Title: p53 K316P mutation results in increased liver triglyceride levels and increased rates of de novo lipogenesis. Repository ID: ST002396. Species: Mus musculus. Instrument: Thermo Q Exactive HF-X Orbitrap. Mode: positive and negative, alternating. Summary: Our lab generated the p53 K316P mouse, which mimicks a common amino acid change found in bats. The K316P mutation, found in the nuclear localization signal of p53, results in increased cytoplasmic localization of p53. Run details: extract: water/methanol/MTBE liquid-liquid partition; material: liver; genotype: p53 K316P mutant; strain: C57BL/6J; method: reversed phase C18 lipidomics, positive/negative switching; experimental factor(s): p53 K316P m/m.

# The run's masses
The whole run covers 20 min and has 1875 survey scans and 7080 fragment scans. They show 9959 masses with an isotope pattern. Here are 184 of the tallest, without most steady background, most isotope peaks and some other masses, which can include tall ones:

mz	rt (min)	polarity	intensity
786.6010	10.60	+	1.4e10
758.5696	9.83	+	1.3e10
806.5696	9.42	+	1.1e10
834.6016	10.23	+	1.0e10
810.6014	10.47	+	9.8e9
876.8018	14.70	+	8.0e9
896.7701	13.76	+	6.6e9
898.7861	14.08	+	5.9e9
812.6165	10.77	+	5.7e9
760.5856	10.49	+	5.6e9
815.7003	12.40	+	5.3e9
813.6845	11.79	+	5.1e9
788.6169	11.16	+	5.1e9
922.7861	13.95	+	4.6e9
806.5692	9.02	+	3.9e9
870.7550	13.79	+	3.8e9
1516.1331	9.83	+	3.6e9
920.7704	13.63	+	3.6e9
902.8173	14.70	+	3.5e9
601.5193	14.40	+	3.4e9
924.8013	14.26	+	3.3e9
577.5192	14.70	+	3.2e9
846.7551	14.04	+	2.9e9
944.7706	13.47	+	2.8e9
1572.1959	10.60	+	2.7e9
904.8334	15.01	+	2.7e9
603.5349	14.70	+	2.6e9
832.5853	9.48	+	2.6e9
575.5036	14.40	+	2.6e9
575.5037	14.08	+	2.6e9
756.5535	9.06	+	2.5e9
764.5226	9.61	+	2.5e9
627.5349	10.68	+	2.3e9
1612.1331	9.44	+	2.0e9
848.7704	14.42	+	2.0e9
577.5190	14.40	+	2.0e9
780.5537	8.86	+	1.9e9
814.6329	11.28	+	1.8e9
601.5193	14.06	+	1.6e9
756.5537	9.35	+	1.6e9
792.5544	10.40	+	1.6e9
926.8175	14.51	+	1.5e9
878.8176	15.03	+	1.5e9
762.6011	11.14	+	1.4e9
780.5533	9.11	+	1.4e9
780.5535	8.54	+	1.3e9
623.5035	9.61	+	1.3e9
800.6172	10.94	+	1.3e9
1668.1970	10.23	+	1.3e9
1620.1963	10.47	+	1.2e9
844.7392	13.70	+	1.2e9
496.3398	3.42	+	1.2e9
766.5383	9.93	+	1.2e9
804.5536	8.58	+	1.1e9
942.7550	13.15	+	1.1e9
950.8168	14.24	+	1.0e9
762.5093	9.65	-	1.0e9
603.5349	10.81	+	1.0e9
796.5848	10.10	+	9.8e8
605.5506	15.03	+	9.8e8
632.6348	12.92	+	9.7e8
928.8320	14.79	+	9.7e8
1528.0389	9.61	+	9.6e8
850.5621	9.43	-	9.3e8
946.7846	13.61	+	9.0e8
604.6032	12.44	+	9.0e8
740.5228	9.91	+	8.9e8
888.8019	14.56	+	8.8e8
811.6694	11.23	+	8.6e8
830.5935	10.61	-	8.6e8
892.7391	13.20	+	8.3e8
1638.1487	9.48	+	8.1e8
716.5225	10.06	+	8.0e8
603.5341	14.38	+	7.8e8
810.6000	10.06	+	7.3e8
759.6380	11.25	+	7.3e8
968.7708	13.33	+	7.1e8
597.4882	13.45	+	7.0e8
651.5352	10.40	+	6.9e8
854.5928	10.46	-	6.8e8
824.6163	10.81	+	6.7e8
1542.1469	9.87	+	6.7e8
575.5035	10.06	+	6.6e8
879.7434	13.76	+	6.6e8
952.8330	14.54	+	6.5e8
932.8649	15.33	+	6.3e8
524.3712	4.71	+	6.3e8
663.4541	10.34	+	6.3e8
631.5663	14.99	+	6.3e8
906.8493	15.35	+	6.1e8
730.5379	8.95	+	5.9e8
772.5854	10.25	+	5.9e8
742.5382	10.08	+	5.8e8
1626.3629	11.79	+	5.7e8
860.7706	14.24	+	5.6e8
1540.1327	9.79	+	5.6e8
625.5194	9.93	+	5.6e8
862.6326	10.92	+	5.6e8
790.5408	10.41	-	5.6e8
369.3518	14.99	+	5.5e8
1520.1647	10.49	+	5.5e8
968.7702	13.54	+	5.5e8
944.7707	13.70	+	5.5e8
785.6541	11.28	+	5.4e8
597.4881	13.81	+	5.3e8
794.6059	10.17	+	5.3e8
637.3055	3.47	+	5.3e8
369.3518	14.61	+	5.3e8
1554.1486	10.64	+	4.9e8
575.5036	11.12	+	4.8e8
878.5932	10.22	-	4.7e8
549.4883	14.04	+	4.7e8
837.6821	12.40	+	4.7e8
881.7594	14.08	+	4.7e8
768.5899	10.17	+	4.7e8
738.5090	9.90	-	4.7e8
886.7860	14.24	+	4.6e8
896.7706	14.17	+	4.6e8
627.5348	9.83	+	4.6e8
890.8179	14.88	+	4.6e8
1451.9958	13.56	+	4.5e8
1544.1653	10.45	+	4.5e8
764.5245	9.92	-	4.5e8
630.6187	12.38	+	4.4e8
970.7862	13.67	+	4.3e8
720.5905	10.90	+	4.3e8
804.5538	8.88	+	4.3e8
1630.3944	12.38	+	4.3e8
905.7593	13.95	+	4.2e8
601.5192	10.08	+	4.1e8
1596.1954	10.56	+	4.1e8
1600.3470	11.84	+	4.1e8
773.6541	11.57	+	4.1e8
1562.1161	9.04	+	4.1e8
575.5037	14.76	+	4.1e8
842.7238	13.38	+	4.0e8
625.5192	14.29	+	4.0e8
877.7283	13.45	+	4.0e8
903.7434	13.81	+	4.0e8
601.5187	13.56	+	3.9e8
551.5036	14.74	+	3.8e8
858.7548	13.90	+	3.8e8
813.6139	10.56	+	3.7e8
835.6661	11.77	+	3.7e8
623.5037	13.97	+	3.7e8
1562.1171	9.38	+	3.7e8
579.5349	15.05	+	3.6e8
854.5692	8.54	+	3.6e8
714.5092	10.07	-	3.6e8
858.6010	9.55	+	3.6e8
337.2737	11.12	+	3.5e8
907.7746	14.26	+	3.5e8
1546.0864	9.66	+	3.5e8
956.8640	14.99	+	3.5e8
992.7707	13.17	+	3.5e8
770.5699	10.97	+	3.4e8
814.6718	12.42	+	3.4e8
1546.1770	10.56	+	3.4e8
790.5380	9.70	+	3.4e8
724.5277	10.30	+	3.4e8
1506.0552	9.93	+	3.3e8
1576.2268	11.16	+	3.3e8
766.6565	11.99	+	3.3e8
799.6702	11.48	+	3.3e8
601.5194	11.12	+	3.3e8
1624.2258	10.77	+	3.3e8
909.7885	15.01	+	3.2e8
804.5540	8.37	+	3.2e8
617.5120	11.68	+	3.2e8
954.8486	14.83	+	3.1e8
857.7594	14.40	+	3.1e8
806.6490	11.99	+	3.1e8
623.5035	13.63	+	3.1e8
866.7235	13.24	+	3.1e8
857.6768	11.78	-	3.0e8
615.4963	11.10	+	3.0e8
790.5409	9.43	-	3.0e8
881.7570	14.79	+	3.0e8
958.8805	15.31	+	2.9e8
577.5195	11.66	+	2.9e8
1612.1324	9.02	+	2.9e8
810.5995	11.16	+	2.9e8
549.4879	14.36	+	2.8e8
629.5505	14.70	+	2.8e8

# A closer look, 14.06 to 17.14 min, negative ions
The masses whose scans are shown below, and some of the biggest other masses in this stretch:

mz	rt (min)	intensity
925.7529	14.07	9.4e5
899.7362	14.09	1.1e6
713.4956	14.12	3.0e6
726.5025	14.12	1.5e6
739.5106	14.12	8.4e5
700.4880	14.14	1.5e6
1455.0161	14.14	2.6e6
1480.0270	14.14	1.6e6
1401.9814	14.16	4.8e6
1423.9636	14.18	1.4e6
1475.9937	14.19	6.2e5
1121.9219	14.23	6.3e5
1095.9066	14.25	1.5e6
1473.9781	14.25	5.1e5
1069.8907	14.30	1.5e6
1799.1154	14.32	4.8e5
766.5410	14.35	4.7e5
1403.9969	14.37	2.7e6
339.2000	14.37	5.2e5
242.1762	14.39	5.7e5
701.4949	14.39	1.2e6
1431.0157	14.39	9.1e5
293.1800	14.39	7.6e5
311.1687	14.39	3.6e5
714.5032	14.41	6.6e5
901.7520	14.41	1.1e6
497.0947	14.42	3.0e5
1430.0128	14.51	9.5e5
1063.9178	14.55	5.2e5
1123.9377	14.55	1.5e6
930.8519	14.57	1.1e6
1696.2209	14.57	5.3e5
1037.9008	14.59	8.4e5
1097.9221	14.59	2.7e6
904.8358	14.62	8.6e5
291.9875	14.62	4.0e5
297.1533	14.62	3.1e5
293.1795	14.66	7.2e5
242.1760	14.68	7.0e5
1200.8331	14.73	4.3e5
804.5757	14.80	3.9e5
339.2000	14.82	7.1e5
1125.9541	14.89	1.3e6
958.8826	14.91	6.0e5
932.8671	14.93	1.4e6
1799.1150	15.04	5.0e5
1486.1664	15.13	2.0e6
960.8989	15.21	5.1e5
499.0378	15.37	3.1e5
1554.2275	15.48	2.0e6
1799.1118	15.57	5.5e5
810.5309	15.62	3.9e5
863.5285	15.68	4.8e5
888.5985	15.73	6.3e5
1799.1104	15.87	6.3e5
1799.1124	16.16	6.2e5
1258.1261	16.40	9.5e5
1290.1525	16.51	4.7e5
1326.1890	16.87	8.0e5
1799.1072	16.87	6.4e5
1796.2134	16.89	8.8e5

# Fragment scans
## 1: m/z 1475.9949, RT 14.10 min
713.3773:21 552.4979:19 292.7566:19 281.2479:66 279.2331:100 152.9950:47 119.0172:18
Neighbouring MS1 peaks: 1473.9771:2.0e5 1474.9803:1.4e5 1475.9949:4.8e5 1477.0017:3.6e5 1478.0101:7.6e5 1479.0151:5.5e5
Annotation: Ion formula probably C83H145O17P2-. This scan alone may not settle the call.

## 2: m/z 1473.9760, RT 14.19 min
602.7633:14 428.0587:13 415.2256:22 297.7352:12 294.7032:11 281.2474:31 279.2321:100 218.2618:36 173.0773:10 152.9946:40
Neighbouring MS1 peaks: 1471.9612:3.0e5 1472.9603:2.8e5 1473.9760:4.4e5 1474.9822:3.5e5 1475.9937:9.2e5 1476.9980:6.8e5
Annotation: Ion formula probably C81H144NaO17P2-. Confidence 0.71. Likely class: Glycerophospholipids. This ion alone may not settle the call.
Peak formulas, by exact mass:
152.9946 CH7NaO5P-
279.2321 C16H32NaO2-
281.2474 C16H34NaO2-

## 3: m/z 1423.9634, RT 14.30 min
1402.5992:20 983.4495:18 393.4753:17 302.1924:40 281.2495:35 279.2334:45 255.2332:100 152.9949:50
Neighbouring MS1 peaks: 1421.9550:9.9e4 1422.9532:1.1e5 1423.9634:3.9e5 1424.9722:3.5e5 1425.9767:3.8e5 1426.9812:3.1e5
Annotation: Ion formula probably C79H141O17P2-. This scan alone may not settle the call. Confidence 0.70.
Peak formulas, by exact mass:
255.2332 C16H31O2-
279.2334 C18H31O2-
281.2495 C18H33O2-

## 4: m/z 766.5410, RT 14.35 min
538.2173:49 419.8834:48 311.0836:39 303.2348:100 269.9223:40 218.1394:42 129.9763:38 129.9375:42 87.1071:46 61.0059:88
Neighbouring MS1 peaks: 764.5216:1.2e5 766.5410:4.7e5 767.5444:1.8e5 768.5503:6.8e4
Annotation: Probably PE 38:4, C43H78NO8P, as [M-H]-. Some main peaks are unassigned, so the spectrum may be mixed.

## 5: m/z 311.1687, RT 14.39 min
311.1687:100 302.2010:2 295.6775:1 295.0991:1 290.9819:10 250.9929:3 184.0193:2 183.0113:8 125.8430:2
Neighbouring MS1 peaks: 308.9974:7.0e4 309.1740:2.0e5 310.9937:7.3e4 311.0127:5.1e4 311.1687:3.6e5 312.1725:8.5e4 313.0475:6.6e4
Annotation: Ion C17H27O3S-, likely [M-H]- of C17H28O3S; structure open.

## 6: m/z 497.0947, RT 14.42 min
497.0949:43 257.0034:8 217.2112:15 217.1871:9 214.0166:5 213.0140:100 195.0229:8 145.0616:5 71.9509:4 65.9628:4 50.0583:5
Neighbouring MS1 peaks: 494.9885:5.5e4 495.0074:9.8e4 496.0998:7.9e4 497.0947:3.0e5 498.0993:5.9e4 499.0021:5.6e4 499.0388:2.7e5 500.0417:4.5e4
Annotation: Small ions: 145.0616 C5H9N2O3-. Tentative formulas, best first: C15H22N4O13P-, score 0.14. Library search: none.

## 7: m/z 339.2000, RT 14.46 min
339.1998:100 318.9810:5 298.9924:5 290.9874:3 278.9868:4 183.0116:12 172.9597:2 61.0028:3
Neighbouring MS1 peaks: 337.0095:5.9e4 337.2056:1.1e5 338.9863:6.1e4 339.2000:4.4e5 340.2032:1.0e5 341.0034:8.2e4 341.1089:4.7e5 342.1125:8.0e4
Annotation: Ion C19H31O3S-, likely [M-H]- of C19H32O3S; structure open.

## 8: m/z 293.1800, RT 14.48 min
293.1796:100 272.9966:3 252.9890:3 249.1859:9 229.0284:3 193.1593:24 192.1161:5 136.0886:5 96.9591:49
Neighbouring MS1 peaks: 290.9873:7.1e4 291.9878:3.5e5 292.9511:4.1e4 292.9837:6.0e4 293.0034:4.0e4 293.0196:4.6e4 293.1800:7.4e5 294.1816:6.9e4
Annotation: Ion C14H29O4S-, likely [M-H]- of C14H30O4S; structure open.

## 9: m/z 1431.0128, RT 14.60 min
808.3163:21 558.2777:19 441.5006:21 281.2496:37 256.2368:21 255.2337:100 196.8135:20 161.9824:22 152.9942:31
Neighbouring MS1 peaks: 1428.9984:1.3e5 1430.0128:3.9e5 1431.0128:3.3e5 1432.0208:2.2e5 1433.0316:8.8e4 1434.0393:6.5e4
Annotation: Ion formula probably C79H147O17P2-. The selected precursor is its M+1 isotope peak.

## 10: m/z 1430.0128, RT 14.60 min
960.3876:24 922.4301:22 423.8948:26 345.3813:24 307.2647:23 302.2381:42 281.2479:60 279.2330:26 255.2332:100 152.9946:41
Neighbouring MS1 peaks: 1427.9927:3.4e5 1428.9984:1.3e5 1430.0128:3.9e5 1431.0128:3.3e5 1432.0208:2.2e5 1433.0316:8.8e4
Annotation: Ion formula probably C79H147O17P2-.

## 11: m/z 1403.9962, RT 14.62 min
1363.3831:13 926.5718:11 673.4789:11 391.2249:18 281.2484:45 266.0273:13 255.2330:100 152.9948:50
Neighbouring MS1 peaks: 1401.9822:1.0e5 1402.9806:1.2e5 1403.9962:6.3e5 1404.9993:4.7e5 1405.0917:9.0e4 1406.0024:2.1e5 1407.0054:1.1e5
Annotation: Ion C77H145O17P2-, likely [M-H]- of C77H146O17P2; structure open. This scan alone may not settle the call. Confidence 0.73.
Peak formulas, by exact mass:
255.2330 C16H31O2-
266.0273 C12H12O3P2-•
281.2484 C18H33O2-
926.5718 C46H88O14P2-•

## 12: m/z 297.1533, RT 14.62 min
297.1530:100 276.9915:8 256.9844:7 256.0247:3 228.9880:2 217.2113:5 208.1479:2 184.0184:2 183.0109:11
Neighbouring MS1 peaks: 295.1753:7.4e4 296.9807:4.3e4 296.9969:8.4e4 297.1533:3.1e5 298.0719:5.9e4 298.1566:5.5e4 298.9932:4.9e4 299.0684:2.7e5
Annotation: Ion C16H25O3S-, likely [M-H]- of C16H26O3S; structure open.

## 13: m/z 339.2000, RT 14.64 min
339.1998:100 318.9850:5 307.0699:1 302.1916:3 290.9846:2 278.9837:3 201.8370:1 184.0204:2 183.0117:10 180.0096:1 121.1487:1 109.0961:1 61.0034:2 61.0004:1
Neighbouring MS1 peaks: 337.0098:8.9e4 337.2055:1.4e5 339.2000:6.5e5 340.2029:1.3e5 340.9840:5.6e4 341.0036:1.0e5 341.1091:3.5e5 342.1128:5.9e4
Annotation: Ion C19H31O3S-, likely [M-H]- of C19H32O3S; structure open.

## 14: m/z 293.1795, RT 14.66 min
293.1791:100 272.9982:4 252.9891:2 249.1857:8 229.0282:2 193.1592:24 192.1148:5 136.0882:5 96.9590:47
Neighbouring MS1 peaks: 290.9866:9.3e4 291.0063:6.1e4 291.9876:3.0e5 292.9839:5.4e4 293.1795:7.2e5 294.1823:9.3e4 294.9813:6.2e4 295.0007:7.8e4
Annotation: Ion C14H29O4S-, likely [M-H]- of C14H30O4S; structure open.

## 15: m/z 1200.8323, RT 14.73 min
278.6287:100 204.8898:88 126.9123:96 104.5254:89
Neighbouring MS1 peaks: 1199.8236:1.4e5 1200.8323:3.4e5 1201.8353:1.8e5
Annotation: Ion formula C62H110N11O12-; adduct and structure open. This scan alone may not settle the call. Some main peaks are unassigned, so the spectrum may be mixed.

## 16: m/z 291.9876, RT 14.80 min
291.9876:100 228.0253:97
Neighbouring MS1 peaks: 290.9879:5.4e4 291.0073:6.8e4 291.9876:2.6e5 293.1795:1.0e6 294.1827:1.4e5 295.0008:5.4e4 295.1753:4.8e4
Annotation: Ion C8H4F6NO2S-, likely [M-H]- of C8H5F6NO2S; structure open. Confidence 0.95. Likely class: Benzene and substituted derivatives.
Candidates for C8H5F6NO2S [M-H]-, with the chance of each:
3,5-bis(trifluoromethyl)benzenesulfonamide, NS(=O)(=O)c1cc(C(F)(F)F)cc(C(F)(F)F)c1 (22%)
2,5-bis(trifluoromethyl)benzenesulfonamide, NS(=O)(=O)c1cc(C(F)(F)F)ccc1C(F)(F)F (6%)
2,4-bis(trifluoromethyl)benzenesulfonamide, NS(=O)(=O)c1ccc(C(F)(F)F)cc1C(F)(F)F (5%)
not listed (67%)
Peak formulas, by exact mass:
228.0253 C8H4F6N- (O2S lost)
291.9876 precursor

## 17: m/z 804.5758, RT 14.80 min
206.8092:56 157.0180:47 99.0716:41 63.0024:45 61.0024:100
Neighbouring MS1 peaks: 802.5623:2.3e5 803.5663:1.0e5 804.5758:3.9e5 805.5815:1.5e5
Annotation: Ion formula C43H83NO10P-; adduct and structure open. Some main peaks are unassigned, so the spectrum may be mixed.

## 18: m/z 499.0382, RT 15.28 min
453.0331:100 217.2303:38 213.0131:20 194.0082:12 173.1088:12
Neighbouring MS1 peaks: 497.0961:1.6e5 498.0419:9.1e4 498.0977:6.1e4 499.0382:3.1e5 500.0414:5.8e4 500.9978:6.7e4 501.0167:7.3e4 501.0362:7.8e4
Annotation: Mass differences fit CH2O2 to 453.0331. Small ions: 173.1088 C11H13N2-. No formula scored well. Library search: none.

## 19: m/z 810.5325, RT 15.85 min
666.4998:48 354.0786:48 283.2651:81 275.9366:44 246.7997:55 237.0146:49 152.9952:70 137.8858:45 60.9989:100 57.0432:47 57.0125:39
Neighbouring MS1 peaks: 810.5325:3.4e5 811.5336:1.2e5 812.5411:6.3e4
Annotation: Ion formula C44H77NO10P-; adduct and structure open. This scan alone may not settle the call. Some main peaks are unassigned, so the spectrum may be mixed.

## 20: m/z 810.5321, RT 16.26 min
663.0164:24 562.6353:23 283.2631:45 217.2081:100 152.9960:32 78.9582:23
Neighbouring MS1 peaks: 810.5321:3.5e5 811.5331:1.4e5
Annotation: Ion formula probably C44H77NO10P-. This scan alone may not settle the call.

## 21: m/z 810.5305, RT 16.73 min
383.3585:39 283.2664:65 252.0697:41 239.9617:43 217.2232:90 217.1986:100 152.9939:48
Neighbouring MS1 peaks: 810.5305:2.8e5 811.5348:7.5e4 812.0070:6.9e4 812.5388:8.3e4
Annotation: Ion formula probably C44H77NO10P-.

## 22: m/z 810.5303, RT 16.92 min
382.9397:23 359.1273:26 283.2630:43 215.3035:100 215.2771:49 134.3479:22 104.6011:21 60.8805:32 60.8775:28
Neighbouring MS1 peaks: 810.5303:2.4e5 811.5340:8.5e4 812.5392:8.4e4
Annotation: Ion formula probably C44H77NO10P-. Some main peaks are unassigned, so the spectrum may be mixed.

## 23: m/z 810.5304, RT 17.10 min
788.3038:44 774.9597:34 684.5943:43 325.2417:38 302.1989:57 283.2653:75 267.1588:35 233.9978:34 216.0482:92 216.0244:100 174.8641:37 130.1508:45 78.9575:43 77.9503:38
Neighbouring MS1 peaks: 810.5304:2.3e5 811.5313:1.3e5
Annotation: Ion formula probably C44H77NO10P-.

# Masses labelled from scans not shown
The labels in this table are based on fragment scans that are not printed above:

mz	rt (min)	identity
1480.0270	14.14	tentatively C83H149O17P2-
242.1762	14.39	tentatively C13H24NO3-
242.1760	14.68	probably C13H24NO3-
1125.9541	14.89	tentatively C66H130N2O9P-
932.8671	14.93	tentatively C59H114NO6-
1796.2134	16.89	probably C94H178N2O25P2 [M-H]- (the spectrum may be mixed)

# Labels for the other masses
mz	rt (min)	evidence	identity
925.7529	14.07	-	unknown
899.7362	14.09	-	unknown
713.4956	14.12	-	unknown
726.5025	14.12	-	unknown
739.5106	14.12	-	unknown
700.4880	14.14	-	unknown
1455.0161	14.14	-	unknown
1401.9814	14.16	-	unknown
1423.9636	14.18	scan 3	tentatively C79H141O17P2-
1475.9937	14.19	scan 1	tentatively C83H145O17P2-
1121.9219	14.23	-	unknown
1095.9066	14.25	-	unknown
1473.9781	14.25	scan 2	tentatively C81H144NaO17P2-
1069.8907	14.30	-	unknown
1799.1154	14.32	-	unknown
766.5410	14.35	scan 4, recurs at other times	likely PE 38:4, C43H78NO8P [M-H]- (the spectrum may be mixed) (perhaps background, or a peak's tail)
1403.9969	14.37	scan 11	probably C77H146O17P2 [M-H]-
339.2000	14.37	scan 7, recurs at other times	probably C19H32O3S [M-H]- (perhaps background, or a peak's tail)
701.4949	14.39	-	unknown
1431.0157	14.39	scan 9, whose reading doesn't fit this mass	unknown
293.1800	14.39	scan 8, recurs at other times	probably C14H30O4S [M-H]- (perhaps background, or a peak's tail)
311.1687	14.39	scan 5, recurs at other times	probably C17H28O3S [M-H]- (perhaps background, or a peak's tail)
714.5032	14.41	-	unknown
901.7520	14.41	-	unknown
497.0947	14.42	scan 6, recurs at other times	unknown (perhaps background, or a peak's tail)
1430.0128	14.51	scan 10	tentatively C79H147O17P2-
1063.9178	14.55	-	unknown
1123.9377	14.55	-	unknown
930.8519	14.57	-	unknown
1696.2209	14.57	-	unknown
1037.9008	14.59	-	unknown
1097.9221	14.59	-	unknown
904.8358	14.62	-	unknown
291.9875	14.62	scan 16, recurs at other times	probably C8H5F6NO2S [M-H]- (perhaps background, or a peak's tail)
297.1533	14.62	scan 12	probably C16H26O3S [M-H]-
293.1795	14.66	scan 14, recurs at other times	probably C14H30O4S [M-H]- (perhaps background, or a peak's tail)
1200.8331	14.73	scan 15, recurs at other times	probably C62H110N11O12- (the spectrum may be mixed) (perhaps background, or a peak's tail)
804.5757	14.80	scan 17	probably C43H83NO10P- (the spectrum may be mixed)
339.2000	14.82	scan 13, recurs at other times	probably C19H32O3S [M-H]- (perhaps background, or a peak's tail)
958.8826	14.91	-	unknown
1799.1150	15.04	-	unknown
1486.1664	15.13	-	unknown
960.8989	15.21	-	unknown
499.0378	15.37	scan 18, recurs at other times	unknown (perhaps background, or a peak's tail)
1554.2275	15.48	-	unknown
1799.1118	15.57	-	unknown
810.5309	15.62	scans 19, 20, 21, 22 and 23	probably C44H77NO10P- (the spectrum may be mixed)
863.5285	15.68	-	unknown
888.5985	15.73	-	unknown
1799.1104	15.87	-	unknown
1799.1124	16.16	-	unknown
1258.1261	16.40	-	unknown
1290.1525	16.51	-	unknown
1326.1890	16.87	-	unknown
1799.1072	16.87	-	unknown